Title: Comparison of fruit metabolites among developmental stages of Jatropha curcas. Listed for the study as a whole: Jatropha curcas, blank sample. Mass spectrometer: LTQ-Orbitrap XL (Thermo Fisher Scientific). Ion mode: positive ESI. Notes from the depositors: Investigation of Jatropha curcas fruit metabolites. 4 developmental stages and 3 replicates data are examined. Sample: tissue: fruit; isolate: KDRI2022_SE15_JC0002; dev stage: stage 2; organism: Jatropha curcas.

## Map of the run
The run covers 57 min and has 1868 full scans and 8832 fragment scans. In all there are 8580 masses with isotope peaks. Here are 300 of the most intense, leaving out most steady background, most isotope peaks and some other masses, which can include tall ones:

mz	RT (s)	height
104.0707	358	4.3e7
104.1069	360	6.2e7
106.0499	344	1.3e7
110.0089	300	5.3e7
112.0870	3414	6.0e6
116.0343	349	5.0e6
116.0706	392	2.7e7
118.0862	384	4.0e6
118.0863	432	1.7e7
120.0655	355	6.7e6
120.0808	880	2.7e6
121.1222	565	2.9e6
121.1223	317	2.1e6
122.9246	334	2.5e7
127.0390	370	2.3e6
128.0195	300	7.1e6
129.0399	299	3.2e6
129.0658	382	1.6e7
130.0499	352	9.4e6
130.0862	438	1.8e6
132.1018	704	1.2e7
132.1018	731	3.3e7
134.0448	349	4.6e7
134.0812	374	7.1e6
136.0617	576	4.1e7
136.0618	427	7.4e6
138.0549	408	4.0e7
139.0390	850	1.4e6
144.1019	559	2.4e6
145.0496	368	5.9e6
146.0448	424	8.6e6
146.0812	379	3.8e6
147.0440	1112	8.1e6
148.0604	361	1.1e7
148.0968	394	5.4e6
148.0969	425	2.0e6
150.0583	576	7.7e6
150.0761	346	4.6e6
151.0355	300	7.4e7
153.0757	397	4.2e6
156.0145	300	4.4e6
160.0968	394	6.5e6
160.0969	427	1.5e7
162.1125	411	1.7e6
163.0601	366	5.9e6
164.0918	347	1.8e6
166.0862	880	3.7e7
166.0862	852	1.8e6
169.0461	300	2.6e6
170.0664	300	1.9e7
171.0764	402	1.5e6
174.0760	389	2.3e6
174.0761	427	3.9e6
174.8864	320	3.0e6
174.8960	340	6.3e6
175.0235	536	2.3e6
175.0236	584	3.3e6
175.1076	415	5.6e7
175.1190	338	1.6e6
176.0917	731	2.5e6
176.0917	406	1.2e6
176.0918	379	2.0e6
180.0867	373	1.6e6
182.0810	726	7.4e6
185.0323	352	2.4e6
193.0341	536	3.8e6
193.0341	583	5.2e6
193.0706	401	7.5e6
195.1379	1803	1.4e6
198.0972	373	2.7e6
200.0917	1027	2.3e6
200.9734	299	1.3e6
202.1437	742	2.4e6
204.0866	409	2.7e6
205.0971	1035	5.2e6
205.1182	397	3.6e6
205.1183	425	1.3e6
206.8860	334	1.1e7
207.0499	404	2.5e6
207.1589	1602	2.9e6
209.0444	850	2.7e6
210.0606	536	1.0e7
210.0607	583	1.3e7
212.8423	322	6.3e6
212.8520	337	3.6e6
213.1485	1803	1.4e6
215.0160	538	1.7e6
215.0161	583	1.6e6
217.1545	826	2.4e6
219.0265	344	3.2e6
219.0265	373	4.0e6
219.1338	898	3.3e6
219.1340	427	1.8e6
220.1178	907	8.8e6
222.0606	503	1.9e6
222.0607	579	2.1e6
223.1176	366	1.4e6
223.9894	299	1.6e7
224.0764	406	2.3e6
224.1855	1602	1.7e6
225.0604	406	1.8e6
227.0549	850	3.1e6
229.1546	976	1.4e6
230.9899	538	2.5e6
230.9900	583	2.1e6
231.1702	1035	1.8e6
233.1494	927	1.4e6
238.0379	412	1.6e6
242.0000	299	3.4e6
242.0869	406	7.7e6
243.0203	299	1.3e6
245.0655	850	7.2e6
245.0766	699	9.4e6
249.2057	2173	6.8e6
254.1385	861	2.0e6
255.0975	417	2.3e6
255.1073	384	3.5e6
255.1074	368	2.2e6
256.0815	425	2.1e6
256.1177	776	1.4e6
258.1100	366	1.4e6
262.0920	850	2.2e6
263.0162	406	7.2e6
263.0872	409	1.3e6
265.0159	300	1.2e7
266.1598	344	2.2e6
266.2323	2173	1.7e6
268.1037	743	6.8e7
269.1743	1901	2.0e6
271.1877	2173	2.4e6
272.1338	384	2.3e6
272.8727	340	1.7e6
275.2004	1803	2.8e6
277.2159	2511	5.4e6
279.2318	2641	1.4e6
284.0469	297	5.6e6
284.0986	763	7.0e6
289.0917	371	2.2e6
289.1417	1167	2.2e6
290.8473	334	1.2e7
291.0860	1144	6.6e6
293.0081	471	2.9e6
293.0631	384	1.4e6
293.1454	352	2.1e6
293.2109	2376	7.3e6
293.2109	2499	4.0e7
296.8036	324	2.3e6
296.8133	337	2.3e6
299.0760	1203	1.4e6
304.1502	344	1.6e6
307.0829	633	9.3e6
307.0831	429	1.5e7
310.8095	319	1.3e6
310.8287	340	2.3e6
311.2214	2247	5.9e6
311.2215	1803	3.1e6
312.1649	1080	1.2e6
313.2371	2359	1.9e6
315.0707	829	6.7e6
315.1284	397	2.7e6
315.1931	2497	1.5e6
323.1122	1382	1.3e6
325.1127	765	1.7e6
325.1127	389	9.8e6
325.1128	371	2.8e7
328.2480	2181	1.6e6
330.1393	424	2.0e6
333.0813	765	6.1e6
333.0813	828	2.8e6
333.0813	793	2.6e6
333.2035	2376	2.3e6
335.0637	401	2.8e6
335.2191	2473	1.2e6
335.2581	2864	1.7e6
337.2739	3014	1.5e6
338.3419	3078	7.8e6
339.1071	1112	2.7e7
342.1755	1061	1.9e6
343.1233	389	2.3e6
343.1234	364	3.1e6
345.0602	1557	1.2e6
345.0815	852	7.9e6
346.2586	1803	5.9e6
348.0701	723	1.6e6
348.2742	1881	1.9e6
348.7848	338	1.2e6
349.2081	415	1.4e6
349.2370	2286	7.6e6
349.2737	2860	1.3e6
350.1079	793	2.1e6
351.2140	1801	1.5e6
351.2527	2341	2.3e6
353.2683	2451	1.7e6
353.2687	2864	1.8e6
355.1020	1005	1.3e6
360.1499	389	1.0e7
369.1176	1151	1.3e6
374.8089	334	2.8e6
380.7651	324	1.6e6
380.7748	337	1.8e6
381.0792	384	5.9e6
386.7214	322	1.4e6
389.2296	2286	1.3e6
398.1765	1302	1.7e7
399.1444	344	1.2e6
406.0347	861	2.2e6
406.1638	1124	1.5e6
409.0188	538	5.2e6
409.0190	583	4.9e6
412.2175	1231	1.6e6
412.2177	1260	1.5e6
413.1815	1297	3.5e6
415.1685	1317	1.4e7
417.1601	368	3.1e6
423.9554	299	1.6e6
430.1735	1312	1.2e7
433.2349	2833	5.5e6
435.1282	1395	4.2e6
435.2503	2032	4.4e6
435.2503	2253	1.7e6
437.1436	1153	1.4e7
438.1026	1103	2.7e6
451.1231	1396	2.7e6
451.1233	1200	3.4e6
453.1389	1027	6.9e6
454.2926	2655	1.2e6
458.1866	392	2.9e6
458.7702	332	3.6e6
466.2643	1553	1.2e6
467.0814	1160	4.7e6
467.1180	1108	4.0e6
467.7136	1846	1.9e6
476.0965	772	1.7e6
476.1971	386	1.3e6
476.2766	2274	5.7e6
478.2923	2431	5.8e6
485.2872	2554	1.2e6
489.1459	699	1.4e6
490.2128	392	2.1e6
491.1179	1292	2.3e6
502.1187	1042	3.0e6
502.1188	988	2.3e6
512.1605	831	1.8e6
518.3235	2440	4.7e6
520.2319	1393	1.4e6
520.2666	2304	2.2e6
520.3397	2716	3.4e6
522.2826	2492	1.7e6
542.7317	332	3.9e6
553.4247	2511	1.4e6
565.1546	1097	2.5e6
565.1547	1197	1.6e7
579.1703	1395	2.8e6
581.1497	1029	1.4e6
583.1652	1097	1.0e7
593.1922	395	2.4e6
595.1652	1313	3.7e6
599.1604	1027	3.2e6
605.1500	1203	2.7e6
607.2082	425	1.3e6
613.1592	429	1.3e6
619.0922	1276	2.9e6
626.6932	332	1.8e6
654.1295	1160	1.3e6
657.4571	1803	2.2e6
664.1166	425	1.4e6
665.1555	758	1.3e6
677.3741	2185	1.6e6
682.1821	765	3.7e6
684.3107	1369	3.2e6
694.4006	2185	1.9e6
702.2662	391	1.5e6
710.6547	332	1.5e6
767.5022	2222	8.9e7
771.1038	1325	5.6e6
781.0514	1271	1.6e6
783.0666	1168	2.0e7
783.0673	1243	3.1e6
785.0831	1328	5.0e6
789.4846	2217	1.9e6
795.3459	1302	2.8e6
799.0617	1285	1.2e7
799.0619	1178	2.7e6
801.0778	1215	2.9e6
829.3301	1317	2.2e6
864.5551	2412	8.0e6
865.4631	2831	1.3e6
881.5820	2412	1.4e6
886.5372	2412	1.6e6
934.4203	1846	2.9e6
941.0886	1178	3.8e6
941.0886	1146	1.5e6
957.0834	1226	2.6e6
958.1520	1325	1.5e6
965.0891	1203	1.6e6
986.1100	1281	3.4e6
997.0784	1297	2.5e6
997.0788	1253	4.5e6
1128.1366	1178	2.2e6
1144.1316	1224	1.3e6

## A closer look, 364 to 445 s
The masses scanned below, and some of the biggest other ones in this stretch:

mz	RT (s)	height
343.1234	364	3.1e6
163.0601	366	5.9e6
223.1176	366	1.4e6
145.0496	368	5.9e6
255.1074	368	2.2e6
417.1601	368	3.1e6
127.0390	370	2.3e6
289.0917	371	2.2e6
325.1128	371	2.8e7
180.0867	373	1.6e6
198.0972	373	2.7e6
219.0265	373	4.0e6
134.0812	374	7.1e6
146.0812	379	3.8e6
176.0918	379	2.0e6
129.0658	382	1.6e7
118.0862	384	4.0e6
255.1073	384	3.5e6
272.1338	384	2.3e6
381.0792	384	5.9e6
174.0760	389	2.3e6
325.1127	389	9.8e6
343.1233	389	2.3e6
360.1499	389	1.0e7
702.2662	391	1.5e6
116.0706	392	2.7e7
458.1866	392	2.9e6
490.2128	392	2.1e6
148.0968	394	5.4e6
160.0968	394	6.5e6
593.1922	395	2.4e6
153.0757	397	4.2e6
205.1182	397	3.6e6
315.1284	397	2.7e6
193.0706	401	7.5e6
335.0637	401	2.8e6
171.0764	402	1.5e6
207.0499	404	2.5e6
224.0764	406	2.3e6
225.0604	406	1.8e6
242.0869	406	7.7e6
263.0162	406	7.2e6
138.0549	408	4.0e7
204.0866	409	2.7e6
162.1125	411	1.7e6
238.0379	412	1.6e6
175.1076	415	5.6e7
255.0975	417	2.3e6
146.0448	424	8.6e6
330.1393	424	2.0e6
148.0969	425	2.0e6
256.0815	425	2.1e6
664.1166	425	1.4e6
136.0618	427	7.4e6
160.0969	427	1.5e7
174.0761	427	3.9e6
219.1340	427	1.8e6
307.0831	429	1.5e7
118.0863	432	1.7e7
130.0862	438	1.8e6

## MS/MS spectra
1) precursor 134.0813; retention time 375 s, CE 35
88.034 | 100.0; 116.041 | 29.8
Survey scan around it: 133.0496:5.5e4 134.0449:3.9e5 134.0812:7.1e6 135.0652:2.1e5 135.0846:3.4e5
Tentative composition C5H12NO3+. This scan alone may not settle the call. Some main peaks are unassigned, so the spectrum may be mixed.

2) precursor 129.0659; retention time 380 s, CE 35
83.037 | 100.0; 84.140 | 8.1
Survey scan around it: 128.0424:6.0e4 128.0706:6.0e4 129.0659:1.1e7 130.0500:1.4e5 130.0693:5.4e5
Tentative composition C5H9N2O2+. This scan alone may not settle the call.

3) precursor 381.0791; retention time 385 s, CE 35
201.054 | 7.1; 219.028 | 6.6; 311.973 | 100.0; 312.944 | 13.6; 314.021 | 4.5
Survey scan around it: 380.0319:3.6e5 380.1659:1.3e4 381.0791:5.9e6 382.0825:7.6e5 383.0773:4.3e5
Reads as inorganic or metal-containing ion.

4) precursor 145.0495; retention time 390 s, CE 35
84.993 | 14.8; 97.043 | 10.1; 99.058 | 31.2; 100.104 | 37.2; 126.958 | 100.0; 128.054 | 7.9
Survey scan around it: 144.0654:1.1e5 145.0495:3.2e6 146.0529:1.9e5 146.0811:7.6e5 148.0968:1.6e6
Tentative composition C6H9O4+. This scan alone may not settle the call. Some main peaks are unassigned, so the spectrum may be mixed.

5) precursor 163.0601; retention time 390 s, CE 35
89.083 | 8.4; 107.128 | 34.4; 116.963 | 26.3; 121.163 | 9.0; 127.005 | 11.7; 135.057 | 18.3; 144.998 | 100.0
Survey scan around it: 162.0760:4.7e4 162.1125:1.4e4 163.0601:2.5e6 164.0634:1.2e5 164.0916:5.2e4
Tentative composition C6H11O5+. Another ion of the same compound would help confirm this. Some main peaks are unassigned, so the spectrum may be mixed.

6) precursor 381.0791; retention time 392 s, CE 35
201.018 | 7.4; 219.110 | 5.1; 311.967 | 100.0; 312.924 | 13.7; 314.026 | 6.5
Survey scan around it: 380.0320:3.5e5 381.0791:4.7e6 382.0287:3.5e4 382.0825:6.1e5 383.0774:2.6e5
Reads as inorganic or metal-containing ion.

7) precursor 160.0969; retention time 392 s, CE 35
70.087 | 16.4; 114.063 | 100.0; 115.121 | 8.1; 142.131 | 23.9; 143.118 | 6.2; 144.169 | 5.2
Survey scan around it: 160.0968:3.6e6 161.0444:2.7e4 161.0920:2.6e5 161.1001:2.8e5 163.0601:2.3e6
Tentative composition C7H14NO3+. This scan alone may not settle the call. Some main peaks are unassigned, so the spectrum may be mixed.

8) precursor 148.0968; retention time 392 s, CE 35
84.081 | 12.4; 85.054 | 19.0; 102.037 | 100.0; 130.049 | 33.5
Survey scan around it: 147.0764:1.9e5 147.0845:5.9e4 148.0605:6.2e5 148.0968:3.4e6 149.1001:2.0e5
Tentative composition C6H14NO3+. Some main peaks are unassigned, so the spectrum may be mixed.

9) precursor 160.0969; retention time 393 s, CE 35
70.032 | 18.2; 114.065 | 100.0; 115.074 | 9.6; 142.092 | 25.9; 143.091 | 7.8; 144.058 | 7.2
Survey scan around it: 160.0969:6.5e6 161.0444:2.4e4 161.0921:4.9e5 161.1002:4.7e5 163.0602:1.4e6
Tentative composition C7H14NO3+. This scan alone may not settle the call. Some main peaks are unassigned, so the spectrum may be mixed.

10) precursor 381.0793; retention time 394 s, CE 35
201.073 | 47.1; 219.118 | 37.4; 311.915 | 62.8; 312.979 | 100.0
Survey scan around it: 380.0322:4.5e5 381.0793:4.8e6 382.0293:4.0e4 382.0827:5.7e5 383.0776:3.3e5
Reads as inorganic or metal-containing ion. This scan alone may not settle the call.

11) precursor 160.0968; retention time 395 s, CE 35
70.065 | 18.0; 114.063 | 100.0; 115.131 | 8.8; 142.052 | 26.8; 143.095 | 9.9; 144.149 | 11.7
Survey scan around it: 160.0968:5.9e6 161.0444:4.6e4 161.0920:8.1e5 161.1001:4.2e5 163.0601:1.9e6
Tentative composition C7H14NO3+. This scan alone may not settle the call. Some main peaks are unassigned, so the spectrum may be mixed.

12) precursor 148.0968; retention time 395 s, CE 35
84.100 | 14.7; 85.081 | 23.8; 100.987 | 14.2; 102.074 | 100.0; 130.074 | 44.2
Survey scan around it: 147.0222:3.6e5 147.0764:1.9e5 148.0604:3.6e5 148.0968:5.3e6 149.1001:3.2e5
Tentative composition C6H14NO3+. Some main peaks are unassigned, so the spectrum may be mixed.

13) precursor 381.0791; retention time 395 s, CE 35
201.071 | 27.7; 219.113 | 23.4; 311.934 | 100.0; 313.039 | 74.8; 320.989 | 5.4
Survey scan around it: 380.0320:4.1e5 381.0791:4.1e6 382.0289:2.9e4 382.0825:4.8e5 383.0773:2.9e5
Reads as inorganic or metal-containing ion. This scan alone may not settle the call.

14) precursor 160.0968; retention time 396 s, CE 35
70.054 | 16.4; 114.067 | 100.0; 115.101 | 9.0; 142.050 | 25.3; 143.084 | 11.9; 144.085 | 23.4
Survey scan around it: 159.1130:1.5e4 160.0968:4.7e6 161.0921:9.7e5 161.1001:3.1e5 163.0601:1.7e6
Tentative composition C7H14NO3+.

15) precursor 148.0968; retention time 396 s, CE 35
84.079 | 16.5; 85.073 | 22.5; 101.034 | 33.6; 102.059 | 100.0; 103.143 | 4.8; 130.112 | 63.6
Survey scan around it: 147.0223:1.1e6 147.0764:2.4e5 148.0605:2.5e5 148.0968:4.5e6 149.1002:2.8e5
Tentative composition C6H14NO3+. Some main peaks are unassigned, so the spectrum may be mixed.

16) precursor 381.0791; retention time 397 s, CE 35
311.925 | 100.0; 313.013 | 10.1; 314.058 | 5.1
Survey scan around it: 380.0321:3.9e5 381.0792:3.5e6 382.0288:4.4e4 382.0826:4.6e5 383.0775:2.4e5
Reads as inorganic or metal-containing ion. This scan alone may not settle the call.

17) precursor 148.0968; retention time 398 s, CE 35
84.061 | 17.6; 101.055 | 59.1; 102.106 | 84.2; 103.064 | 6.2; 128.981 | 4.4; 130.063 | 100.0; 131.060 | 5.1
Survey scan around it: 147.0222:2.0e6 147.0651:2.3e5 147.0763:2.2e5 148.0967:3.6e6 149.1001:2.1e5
Tentative composition C6H14NO3+. This scan alone may not settle the call. Some main peaks are unassigned, so the spectrum may be mixed.

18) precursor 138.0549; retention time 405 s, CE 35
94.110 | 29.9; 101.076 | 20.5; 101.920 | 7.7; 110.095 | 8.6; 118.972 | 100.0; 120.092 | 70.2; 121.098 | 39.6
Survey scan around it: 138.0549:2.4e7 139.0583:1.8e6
Tentative composition C7H8NO2+. Some main peaks are unassigned, so the spectrum may be mixed.

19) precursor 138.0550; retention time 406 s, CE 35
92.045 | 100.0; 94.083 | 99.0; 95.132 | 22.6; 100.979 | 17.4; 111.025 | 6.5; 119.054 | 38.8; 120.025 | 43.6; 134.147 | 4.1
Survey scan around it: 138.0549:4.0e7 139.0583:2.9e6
Tentative composition C7H8NO2+. Some main peaks are unassigned, so the spectrum may be mixed.

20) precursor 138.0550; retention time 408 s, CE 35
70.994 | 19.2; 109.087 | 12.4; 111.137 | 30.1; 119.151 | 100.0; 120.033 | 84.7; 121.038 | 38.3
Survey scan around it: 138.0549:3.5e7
Tentative composition C7H8NO2+. Some main peaks are unassigned, so the spectrum may be mixed.

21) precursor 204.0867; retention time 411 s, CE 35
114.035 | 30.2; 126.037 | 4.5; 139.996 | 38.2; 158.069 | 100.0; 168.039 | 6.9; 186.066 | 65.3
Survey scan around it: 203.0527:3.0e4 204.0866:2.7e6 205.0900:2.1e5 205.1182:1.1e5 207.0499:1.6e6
Tentative composition C8H14NO5+. Another ion of the same compound would help confirm this. Some main peaks are unassigned, so the spectrum may be mixed.

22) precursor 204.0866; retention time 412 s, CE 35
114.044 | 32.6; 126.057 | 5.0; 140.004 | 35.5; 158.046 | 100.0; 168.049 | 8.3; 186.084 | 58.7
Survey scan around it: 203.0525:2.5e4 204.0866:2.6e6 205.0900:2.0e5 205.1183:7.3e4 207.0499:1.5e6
Tentative composition C8H14NO5+. Another ion of the same compound would help confirm this. Some main peaks are unassigned, so the spectrum may be mixed.

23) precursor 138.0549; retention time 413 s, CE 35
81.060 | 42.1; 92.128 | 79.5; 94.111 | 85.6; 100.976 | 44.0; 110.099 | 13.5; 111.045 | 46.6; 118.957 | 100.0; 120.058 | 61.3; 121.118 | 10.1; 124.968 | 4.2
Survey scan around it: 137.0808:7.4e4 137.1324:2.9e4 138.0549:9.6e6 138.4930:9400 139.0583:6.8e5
Tentative composition C7H8NO2+. This scan alone may not settle the call. Some main peaks are unassigned, so the spectrum may be mixed.

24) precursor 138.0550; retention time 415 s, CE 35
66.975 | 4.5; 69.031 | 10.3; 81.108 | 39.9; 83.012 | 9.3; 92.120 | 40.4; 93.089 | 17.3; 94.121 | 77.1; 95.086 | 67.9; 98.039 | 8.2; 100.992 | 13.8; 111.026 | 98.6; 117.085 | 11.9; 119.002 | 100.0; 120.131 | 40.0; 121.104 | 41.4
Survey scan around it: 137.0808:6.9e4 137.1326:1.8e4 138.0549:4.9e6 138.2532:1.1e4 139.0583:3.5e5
Tentative composition C7H8NO2+. This scan alone may not settle the call. Some main peaks are unassigned, so the spectrum may be mixed.

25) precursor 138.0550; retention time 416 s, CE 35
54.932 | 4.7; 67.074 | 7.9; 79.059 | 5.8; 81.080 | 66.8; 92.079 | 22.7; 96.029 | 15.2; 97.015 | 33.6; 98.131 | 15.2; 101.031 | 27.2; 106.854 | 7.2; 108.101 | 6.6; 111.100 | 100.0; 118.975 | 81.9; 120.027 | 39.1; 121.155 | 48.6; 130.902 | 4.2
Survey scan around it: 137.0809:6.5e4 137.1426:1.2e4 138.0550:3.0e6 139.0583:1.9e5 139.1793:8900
Tentative composition C7H8NO2+. This scan alone may not settle the call. Some main peaks are unassigned, so the spectrum may be mixed.

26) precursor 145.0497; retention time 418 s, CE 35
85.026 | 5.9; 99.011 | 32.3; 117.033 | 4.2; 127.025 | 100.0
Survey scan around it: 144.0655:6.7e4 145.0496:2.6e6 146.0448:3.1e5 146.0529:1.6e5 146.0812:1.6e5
Tentative composition C6H9O4+. This scan alone may not settle the call. Some main peaks are unassigned, so the spectrum may be mixed.

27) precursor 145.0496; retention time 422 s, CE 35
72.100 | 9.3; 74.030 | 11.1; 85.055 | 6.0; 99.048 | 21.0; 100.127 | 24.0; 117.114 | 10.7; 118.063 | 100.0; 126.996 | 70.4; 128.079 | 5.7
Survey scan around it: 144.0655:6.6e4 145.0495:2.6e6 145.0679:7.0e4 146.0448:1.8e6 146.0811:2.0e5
Tentative composition C6H9O4+. This scan alone may not settle the call. Some main peaks are unassigned, so the spectrum may be mixed.

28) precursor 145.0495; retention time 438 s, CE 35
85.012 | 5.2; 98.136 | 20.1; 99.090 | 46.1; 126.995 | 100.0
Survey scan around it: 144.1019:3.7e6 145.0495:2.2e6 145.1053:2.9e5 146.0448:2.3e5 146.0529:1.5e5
Tentative composition C6H9O4+. Some main peaks are unassigned, so the spectrum may be mixed.

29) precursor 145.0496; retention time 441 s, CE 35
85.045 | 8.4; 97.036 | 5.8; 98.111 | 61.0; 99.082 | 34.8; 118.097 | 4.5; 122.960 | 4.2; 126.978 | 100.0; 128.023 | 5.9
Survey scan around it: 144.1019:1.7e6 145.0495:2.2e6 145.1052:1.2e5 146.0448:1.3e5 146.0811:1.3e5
Tentative composition C6H9O4+. This scan alone may not settle the call. Some main peaks are unassigned, so the spectrum may be mixed.

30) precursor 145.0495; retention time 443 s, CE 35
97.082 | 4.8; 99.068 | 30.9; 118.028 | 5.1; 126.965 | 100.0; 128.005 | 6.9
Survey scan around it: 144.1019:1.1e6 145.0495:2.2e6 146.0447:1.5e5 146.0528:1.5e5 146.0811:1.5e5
Tentative composition C6H9O4+. This scan alone may not settle the call. Some main peaks are unassigned, so the spectrum may be mixed.

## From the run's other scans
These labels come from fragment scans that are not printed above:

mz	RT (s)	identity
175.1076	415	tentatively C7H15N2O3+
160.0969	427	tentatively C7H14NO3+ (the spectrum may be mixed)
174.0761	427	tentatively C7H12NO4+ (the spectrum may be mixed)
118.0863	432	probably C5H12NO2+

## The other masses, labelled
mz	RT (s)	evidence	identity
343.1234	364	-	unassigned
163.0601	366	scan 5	tentatively C6H11O5+ (the spectrum may be mixed)
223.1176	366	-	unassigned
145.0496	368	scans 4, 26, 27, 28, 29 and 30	tentatively C6H9O4+ (the spectrum may be mixed)
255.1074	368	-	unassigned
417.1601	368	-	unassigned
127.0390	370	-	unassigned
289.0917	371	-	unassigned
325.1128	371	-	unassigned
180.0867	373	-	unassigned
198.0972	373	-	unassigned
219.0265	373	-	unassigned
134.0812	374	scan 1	tentatively C5H12NO3+ (the spectrum may be mixed)
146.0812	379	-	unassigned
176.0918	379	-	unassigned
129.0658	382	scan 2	tentatively C5H9N2O2+
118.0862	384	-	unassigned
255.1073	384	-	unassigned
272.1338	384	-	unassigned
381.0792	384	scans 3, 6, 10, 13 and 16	probably an inorganic or metal-containing ion
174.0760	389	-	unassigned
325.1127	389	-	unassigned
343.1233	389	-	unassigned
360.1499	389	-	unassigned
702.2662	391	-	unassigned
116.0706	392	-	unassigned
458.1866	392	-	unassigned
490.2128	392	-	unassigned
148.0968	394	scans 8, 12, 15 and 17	tentatively C6H14NO3+ (the spectrum may be mixed)
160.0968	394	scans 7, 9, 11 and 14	tentatively C7H14NO3+ (the spectrum may be mixed)
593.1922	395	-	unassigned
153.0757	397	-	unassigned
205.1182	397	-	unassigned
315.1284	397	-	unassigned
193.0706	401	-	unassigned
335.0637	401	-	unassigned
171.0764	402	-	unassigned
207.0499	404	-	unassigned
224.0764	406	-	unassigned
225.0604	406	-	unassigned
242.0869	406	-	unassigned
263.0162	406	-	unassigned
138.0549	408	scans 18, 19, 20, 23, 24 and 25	tentatively C7H8NO2+ (the spectrum may be mixed)
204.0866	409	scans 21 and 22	tentatively C8H14NO5+ (the spectrum may be mixed)
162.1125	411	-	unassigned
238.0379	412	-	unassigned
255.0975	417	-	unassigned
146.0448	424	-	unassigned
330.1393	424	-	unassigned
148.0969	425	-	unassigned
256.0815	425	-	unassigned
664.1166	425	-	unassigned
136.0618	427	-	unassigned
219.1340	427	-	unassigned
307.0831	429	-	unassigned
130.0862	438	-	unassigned